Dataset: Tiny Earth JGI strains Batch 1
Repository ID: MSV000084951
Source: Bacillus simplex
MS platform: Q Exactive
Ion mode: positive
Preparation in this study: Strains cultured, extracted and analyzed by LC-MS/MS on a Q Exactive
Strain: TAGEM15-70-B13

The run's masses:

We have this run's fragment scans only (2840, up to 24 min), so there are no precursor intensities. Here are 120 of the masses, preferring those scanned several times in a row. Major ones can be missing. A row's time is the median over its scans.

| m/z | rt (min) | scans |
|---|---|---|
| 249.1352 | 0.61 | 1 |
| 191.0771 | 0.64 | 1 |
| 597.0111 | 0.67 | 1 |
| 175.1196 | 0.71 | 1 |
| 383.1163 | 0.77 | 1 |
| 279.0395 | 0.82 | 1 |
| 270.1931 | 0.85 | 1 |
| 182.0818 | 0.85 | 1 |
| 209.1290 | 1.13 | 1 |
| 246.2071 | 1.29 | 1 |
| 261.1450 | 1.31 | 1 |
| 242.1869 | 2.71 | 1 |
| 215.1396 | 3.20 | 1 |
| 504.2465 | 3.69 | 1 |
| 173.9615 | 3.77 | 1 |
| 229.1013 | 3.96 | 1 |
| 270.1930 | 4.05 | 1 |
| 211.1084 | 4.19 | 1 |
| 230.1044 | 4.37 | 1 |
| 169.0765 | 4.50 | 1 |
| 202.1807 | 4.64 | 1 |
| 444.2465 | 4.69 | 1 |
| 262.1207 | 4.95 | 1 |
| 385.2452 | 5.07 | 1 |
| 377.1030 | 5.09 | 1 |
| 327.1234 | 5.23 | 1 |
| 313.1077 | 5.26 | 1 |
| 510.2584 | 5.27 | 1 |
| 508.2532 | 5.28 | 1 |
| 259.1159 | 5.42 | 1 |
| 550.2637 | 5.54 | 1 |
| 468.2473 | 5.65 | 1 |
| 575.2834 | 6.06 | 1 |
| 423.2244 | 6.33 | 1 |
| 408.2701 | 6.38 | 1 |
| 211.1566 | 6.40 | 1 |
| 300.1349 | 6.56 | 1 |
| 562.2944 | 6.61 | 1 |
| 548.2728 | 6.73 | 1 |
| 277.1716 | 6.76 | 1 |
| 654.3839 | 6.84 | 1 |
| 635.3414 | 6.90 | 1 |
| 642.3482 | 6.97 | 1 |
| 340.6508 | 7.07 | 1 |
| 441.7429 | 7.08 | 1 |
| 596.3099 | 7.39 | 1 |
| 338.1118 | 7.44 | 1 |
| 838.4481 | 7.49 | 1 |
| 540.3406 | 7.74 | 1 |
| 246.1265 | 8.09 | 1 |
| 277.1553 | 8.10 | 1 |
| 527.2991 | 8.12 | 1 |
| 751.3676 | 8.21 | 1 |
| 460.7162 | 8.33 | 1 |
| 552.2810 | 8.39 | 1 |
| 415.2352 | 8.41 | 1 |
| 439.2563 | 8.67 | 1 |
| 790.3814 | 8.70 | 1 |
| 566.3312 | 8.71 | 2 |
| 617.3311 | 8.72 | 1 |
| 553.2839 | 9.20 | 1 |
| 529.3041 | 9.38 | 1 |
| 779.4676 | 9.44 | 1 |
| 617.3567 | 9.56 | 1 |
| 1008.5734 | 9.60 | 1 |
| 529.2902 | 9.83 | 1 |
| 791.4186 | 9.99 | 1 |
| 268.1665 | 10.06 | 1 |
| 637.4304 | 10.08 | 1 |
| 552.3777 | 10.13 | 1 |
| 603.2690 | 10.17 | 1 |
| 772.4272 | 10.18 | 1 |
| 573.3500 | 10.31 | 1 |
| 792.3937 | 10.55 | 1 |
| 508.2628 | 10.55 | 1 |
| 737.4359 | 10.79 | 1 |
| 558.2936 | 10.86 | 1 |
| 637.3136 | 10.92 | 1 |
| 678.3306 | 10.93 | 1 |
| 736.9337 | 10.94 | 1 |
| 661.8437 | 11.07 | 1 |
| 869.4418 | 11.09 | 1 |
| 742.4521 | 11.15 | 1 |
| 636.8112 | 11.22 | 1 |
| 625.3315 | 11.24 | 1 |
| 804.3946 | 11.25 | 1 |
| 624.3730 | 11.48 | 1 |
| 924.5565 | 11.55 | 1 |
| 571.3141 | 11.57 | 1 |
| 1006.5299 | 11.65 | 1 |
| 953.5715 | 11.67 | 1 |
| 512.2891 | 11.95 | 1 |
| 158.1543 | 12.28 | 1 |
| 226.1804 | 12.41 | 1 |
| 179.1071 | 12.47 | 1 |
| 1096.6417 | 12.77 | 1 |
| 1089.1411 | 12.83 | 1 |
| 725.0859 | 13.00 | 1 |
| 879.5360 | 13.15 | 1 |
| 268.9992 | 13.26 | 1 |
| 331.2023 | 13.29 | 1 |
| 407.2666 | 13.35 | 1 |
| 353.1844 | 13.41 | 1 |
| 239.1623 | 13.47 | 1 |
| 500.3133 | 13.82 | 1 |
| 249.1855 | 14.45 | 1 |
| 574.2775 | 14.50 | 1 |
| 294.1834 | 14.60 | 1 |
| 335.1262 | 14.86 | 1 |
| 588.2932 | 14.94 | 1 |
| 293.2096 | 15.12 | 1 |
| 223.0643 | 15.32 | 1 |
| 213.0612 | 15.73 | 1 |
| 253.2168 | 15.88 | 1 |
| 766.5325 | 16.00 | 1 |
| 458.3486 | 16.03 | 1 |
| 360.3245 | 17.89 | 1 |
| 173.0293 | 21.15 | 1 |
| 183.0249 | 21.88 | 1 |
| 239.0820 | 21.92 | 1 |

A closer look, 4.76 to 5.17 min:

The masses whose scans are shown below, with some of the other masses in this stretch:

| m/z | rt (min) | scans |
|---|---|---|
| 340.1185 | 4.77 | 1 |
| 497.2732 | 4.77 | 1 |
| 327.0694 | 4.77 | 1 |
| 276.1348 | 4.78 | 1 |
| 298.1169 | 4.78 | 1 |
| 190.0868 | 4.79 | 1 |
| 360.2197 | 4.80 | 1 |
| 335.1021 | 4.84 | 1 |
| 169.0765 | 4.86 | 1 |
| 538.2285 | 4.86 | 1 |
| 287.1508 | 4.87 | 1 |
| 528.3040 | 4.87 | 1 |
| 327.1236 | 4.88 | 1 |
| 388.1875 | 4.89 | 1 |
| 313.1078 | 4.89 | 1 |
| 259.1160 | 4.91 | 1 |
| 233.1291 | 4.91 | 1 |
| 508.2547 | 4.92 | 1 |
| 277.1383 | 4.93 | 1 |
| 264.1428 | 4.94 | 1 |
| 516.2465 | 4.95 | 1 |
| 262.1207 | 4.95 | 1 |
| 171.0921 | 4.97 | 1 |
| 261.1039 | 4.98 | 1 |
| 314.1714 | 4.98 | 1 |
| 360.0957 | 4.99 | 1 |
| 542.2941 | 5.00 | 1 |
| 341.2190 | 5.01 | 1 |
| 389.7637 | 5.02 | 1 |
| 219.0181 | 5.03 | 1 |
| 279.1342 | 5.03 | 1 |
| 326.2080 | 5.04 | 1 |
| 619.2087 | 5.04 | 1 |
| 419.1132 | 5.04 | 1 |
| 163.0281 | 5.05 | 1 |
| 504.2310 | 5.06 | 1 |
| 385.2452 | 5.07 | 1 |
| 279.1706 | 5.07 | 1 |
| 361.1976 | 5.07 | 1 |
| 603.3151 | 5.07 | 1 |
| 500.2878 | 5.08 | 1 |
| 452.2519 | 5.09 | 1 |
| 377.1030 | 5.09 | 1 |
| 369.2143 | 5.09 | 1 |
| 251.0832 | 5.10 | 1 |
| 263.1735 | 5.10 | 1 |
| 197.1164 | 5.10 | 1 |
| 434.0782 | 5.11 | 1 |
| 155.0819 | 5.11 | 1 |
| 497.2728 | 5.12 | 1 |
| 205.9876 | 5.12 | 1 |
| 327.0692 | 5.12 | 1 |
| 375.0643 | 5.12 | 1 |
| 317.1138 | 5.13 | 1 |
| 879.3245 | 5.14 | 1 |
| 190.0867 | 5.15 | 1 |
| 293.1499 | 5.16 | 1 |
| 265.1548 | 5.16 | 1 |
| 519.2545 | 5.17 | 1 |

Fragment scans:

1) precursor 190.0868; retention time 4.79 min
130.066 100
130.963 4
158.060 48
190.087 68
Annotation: C11H12NO2+; most likely C11H11NO2 as [M+H]+. No structure assigned. Estimated probability 0.98.
Peaks: 190.087: precursor; 158.060: C10H8NO+ (CH4O lost); 130.066: C9H8N+ (C2H4O2 lost)

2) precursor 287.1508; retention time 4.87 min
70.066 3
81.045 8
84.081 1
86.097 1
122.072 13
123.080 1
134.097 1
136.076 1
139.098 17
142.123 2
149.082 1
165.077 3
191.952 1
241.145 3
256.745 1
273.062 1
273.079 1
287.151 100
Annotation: C15H19N4O2+; most likely C15H18N4O2 as [M+H]+. No structure assigned. Estimated probability 0.93.
Peaks: 287.151: precursor; 241.145: C14H17N4+ (CH2O2 lost); 165.077: C7H9N4O+; 149.082: C7H9N4+; 139.098: C6H11N4+; 136.076: C8H10NO+; 134.097: C9H12N+; 122.072: C6H8N3+; 86.097: C5H12N+; 84.081: C5H10N+; 81.045: C4H5N2+; 70.066: C4H8N+
Candidates for C15H18N4O2 [M+H]+, with the chance of each: Cc1ncc(CNC(=O)C(O)Cc2ccccc2)c(N)n1 (in silico), p=0.23; something else, p=0.77

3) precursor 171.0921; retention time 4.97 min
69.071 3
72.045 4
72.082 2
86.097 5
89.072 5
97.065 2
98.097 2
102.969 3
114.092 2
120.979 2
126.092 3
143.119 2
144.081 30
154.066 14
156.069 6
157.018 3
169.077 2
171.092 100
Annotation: Ion formula C11H11N2+; adduct and structure open. Estimated probability 0.99.
Peaks: 171.092: precursor; 156.069: C10H8N2+•; 154.066: C11H8N+ (NH3 lost); 144.081: C10H10N+ (HCN lost)

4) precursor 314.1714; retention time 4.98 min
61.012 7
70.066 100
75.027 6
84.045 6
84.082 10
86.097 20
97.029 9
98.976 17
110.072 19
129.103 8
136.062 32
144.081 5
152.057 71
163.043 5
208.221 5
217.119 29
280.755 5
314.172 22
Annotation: Best ion formula, uncertain: C14H24N3O5+. Possibly formed in the source. Estimated probability 0.90.
Peaks: 314.172: precursor; 217.119: C9H17N2O4+ (C5H7NO lost); 144.081: C10H10N+; 129.103: C6H13N2O+; 110.072: C5H8N3+; 97.029: C5H5O2+; 86.097: C5H12N+; 84.082: C5H10N+; 84.045: C4H6NO+; 70.066: C4H8N+

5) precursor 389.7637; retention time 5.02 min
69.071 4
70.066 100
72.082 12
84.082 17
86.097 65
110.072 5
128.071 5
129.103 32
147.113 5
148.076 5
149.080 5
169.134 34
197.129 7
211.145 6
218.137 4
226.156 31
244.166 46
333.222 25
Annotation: Small ions: 169.134 C9H17N2O+, 147.113 C6H15N2O2+, 129.103 C6H13N2O+, 128.071 C6H10NO2+, 86.097 C5H12N+, 84.082 C5H10N+. No confident formula. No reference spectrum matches.

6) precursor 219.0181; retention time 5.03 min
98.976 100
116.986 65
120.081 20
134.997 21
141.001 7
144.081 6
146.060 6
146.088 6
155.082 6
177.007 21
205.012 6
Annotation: Precursor loses C2H2O to 177.007. No confident formula. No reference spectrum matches.

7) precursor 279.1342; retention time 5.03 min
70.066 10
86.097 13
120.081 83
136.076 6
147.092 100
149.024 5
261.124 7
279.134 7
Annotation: Likely alpha-ribazole, Cc1cc2ncn(C3OC(CO)C(O)C3O)c2cc1C (C14H18N2O4, [M+H]+). Estimated probability 0.78. Likely class: Nucleoside and nucleotide analogues.
Peaks: 279.134: precursor; 261.124: C14H17N2O3+ (H2O lost); 149.024: C8H5O3+; 147.092: C9H11N2+ from *n1cnc2cc(C)c(C)cc21; 136.076: C8H10NO+; 120.081: C8H10N+; 86.097: C5H12N+; 70.066: C4H8N+
Candidates for C14H18N2O4 [M+H]+, with the chance of each: alpha-ribazole, Cc1cc2ncn(C3OC(CO)C(O)C3O)c2cc1C, p=0.78; something else, p=0.22

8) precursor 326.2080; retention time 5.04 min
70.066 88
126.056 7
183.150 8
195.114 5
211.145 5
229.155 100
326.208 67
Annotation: [M+H]+ of C16H27N3O4; a weak lead is Pro-Pro-Ile, CCC(C)C(NC(=O)C1CCCN1C(=O)C1CCCN1)C(=O)O or something close to it. Estimated probability 0.52. Likely class: Polypeptides.
Peaks: 326.208: precursor; 229.155: C11H21N2O3+ (C5H7NO lost); 211.145: C11H19N2O2+; 195.114: C10H15N2O2+; 183.150: C10H19N2O+; 126.056: C6H8NO2+; 70.066: C4H8N+
Candidates for C16H27N3O4 [M+H]+, with the chance of each: Pro-Pro-Ile, CCC(C)C(NC(=O)C1CCCN1C(=O)C1CCCN1)C(=O)O, p=0.05; Pro-Pro-Leu, CC(C)CC(NC(=O)C1CCCN1C(=O)C1CCCN1)C(=O)O, p=0.05; something else, p=0.90

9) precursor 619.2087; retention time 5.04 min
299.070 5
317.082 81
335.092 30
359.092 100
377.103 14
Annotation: Formula candidates: C28H35N4O10S+ 0.11. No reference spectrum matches.

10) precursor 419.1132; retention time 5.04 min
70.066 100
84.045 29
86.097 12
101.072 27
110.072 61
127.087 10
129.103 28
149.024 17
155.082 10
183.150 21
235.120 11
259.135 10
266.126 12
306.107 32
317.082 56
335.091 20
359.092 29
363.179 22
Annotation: Precursor loses C2H4O2 to 359.092. Small ions: 155.082 C7H11N2O2+, 129.103 C6H13N2O+, 127.087 C6H11N2O+, 110.072 C5H8N3+, 101.072 C4H9N2O+, 86.097 C5H12N+, 84.045 C4H6NO+. No confident formula. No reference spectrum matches.

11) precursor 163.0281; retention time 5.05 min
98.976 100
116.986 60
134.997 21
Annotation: Likely inorganic or metal-containing ion. Estimated probability 0.80.

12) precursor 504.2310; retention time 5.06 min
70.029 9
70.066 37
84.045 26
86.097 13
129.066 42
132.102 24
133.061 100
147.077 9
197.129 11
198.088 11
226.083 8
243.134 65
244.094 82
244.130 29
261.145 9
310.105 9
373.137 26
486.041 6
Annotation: C20H34N5O10+; most likely C20H33N5O10 as [M+H]+. No structure assigned. Estimated probability 0.97.
Peaks: 373.137: C14H21N4O8+; 310.105: C13H16N3O6+; 261.145: C11H21N2O5+; 244.130: C10H18N3O4+; 244.094: C9H14N3O5+; 243.134: C11H19N2O4+; 226.083: C9H12N3O4+; 198.088: C8H12N3O3+; 197.129: C10H17N2O2+; 147.077: C5H11N2O3+; 133.061: C4H9N2O3+; 132.102: C6H14NO2+; 129.066: C5H9N2O2+; 86.097: C5H12N+; 84.045: C4H6NO+; 70.066: C4H8N+; 70.029: C3H4NO+

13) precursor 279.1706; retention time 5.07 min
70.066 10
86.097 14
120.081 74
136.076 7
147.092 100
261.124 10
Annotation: Best ion formula, uncertain: C15H23N2O3+. Estimated probability 0.51. Likely class: Carboxylic acids and derivatives.
Peaks: 147.092: C9H11N2+; 136.076: C8H10NO+; 120.081: C8H10N+; 86.097: C5H12N+; 70.066: C4H8N+

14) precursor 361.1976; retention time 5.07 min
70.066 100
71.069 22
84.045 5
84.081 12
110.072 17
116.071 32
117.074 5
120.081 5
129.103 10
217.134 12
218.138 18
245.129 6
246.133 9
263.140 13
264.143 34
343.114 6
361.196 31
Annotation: Small ions: 129.103 C6H13N2O+, 120.081 C8H10N+, 116.071 C5H10NO2+, 110.072 C5H8N3+, 84.081 C5H10N+, 84.045 C4H6NO+. No confident formula. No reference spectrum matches.

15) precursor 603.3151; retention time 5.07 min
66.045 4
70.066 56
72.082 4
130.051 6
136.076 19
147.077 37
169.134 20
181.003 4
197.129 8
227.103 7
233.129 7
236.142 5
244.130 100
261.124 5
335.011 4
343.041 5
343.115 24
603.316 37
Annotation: [M+H]+ of C29H42N6O8; a weak lead is CC(C)C(N)C(=O)N1CCCC1C(=O)NC(Cc1ccc(O)cc1)C(=O)N1CCCC1C(=O)NC(CCC(N)=O)C(=O)O or something close to it. Estimated probability 0.53. Likely class: Polypeptides.
Peaks: 603.316: precursor; 343.115: C14H19N2O8+; 261.124: C14H17N2O3+; 244.130: C10H18N3O4+; 233.129: C13H17N2O2+; 227.103: C10H15N2O4+; 197.129: C10H17N2O2+; 169.134: C9H17N2O+; 147.077: C5H11N2O3+; 136.076: C8H10NO+; 130.051: C5H8NO3+; 72.082: C4H10N+; 70.066: C4H8N+

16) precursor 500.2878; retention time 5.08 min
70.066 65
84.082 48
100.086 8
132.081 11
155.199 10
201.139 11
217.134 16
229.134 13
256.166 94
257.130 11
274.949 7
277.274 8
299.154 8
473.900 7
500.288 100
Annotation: Best ion formula, uncertain: C26H38N5O5+. Estimated probability 0.63.
Peaks: 500.288: precursor; 257.130: C15H17N2O2+; 256.166: C12H22N3O3+; 229.134: C14H17N2O+; 217.134: C13H17N2O+; 201.139: C13H17N2+; 132.081: C9H10N+; 84.082: C5H10N+; 70.066: C4H8N+

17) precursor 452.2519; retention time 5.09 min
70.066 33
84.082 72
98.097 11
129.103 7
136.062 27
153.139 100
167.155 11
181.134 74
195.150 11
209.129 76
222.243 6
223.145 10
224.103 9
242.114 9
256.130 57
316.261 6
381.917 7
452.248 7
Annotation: Best ion formula, uncertain: C21H34N5O6+. This ion alone may not settle the call. Estimated probability 0.65.
Peaks: 452.248: precursor; 256.130: C11H18N3O4+; 242.114: C10H16N3O4+; 224.103: C10H14N3O3+; 223.145: C12H19N2O2+; 209.129: C11H17N2O2+; 195.150: C11H19N2O+; 181.134: C10H17N2O+; 167.155: C10H19N2+; 153.139: C9H17N2+; 136.062: C5H6N5+; 129.103: C6H13N2O+; 98.097: C6H12N+; 84.082: C5H10N+; 70.066: C4H8N+

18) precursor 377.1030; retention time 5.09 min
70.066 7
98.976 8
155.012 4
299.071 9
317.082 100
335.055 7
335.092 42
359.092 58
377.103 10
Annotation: Ion formula C22H17O6+; adduct and structure open. Estimated probability 0.91.
Peaks: 377.103: precursor; 359.092: C22H15O5+ (H2O lost); 335.092: C20H15O5+ (C2H2O lost); 317.082: C20H13O4+ (C2H4O2 lost); 299.071: C20H11O3+ (C2H6O3 lost)

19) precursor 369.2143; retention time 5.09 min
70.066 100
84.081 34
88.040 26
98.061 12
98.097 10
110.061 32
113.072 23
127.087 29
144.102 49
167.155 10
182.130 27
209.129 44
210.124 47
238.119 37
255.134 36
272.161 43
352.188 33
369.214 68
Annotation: C17H29N4O5+; most likely C17H28N4O5 as [M+H]+. No structure assigned. Estimated probability 0.84.
Peaks: 369.214: precursor; 352.188: C17H26N3O5+ (NH3 lost); 272.161: C12H22N3O4+ (C5H7NO lost); 255.134: C12H19N2O4+; 238.119: C11H16N3O3+; 210.124: C10H16N3O2+; 209.129: C11H17N2O2+; 182.130: C9H16N3O+; 167.155: C10H19N2+; 144.102: C7H14NO2+; 127.087: C6H11N2O+; 113.072: C5H9N2O+; 110.061: C6H8NO+; 98.097: C6H12N+; 98.061: C5H8NO+; 88.040: C3H6NO2+; 84.081: C5H10N+; 70.066: C4H8N+

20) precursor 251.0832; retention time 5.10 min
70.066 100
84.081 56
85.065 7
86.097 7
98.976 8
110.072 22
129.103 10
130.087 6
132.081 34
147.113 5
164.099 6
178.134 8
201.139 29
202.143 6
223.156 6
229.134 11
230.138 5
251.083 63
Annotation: Small ions: 130.087 C6H12NO2+, 129.103 C6H13N2O+, 110.072 C5H8N3+, 86.097 C5H12N+, 85.065 C5H9O+, 84.081 C5H10N+. No confident formula. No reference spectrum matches.

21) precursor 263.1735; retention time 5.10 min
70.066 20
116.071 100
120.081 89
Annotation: Small ions: 116.071 C5H10NO2+. No confident formula. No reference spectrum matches.

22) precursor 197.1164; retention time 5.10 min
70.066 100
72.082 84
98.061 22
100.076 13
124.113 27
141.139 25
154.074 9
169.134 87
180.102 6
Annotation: Small ions: 124.113 C8H14N+. No confident formula. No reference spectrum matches.

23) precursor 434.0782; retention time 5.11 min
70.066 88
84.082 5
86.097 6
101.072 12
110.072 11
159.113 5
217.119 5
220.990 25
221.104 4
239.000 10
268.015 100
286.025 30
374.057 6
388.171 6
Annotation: Small ions: 159.113 C7H15N2O2+, 110.072 C5H8N3+, 101.072 C4H9N2O+, 86.097 C5H12N+. No confident formula. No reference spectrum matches.

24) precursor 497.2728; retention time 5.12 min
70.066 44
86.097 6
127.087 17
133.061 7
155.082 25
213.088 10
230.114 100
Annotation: [M+H]+ of C22H36N6O7; a weak lead is CCC(C)C(NC(=O)C1CCCN1C(=O)CN)C(=O)N1CCCC1C(=O)NC(CC(N)=O)C(=O)O or something close to it. Estimated probability 0.52. Likely class: Polypeptides.
Peaks: 230.114: C9H16N3O4+; 213.088: C9H13N2O4+; 155.082: C7H11N2O2+; 133.061: C4H9N2O3+; 127.087: C6H11N2O+; 86.097: C5H12N+; 70.066: C4H8N+
Candidates for C22H36N6O7 [M+H]+, with the chance of each: CCC(C)C(NC(=O)C1CCCN1C(=O)CN)C(=O)N1CCCC1C(=O)NC(CC(N)=O)C(=O)O, p=0.20; CC(C)CC(NC(=O)C1CCCN1C(=O)CN)C(=O)N1CCCC1C(=O)NC(CC(N)=O)C(=O)O (in silico), p=0.06; something else, p=0.74

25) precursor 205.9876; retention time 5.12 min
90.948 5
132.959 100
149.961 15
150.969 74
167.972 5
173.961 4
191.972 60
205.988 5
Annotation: Likely inorganic or metal-containing ion. Estimated probability 0.80.

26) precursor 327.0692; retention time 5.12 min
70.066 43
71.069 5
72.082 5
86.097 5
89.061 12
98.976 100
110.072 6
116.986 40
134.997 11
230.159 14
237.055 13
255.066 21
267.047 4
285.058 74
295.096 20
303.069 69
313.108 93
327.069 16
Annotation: Precursor loses C2H2O to 285.058. Small ions: 110.072 C5H8N3+, 89.061 C4H9O2+. No confident formula. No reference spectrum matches.

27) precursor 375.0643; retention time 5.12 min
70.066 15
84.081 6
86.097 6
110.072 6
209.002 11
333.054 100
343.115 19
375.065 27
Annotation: Precursor loses C2H2O to 333.054. Small ions: 110.072 C5H8N3+, 86.097 C5H12N+, 84.081 C5H10N+. No confident formula. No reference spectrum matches.

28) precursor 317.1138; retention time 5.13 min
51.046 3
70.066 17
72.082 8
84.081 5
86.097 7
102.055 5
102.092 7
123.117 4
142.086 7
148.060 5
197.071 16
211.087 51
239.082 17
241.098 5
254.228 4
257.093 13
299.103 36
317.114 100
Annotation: C16H17N2O5+; most likely C16H16N2O5 as [M+H]+. No structure assigned. Estimated probability 0.80.
Peaks: 317.114: precursor; 299.103: C16H15N2O4+ (H2O lost); 257.093: C14H13N2O3+ (C2H4O2 lost); 241.098: C14H13N2O2+ (C2H4O3 lost); 239.082: C14H11N2O2+ (C2H6O3 lost); 211.087: C13H11N2O+; 197.071: C12H9N2O+; 148.060: C5H10NO4+; 142.086: C7H12NO2+; 102.055: C4H8NO2+; 84.081: C5H10N+; 72.082: C4H10N+; 70.066: C4H8N+

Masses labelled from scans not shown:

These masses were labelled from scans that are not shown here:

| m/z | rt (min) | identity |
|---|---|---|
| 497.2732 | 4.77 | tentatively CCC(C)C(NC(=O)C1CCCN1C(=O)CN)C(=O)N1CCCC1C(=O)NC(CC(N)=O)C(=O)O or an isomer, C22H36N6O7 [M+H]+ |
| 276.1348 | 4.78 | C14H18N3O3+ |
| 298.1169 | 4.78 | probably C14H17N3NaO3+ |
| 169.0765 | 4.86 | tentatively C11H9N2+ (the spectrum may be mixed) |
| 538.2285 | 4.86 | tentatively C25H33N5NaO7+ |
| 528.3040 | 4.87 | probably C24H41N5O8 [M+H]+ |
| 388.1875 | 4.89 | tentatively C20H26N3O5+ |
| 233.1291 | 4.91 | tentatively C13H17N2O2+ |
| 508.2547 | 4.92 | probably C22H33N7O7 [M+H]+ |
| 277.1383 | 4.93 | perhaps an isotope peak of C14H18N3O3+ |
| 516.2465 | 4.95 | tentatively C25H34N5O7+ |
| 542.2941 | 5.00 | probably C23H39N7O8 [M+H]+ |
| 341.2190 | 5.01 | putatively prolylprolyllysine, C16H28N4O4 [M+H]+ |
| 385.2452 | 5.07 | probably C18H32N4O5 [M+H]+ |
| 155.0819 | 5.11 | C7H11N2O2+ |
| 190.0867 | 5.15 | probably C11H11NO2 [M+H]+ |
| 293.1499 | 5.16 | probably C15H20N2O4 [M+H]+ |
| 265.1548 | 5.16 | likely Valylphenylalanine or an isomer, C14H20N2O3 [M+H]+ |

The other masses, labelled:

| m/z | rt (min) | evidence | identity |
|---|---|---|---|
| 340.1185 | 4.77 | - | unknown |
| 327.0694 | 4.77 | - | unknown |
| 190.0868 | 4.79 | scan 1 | probably C11H11NO2 [M+H]+ |
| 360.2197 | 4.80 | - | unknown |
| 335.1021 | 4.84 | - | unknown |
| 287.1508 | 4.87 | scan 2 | probably C15H18N4O2 [M+H]+ |
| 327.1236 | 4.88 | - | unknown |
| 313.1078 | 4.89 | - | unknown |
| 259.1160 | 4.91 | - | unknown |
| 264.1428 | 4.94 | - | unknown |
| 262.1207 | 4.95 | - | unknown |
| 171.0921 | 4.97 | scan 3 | C11H11N2+ |
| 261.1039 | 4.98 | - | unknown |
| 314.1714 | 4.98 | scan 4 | tentatively C14H24N3O5+ |
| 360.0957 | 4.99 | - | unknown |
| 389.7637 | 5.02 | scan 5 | unknown |
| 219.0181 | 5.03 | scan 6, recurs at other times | unknown (perhaps background, or a peak's tail) |
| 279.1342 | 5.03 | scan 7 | likely alpha-ribazole, C14H18N2O4 [M+H]+ |
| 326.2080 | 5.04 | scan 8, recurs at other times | tentatively Pro-Pro-Ile or an isomer, C16H27N3O4 [M+H]+ (perhaps background, or a peak's tail) |
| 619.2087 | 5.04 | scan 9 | unknown |
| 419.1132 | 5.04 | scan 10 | unknown |
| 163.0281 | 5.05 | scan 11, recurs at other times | probably an inorganic or metal-containing ion (perhaps background, or a peak's tail) |
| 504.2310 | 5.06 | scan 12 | probably C20H33N5O10 [M+H]+ |
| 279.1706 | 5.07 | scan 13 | tentatively C15H23N2O3+ |
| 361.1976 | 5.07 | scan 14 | unknown |
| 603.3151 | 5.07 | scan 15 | tentatively CC(C)C(N)C(=O)N1CCCC1C(=O)NC(Cc1ccc(O)cc1)C(=O)N1CCCC1C(=O)NC(CCC(N)=O)C(=O)O or an isomer, C29H42N6O8 [M+H]+ |
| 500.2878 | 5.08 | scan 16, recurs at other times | tentatively C26H38N5O5+ (perhaps background, or a peak's tail) |
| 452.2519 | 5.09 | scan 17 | tentatively C21H34N5O6+ |
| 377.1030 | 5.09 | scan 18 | C22H17O6+ |
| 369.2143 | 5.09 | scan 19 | probably C17H28N4O5 [M+H]+ |
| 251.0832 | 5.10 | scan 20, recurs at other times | unknown (perhaps background, or a peak's tail) |
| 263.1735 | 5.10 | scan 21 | unknown |
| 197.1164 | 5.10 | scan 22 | unknown |
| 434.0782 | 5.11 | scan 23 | unknown |
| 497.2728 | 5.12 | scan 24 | tentatively CCC(C)C(NC(=O)C1CCCN1C(=O)CN)C(=O)N1CCCC1C(=O)NC(CC(N)=O)C(=O)O or an isomer, C22H36N6O7 [M+H]+ |
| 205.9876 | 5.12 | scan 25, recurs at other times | probably an inorganic or metal-containing ion (perhaps background, or a peak's tail) |
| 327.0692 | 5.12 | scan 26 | unknown |
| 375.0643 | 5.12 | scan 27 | unknown |
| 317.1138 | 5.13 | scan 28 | probably C16H16N2O5 [M+H]+ |
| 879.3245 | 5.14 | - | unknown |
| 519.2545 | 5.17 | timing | probably [M+Na]+ of the molecule that gives 497.2728 (C22H36N6O7) |

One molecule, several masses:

- At 5.12 min, 2 masses probably come from one molecule, tentatively CCC(C)C(NC(=O)C1CCCN1C(=O)CN)C(=O)N1CCCC1C(=O)NC(CC(N)=O)C(=O)O or an isomer (C22H36N6O7): 497.2728 [M+H]+ and 519.2545 [M+Na]+.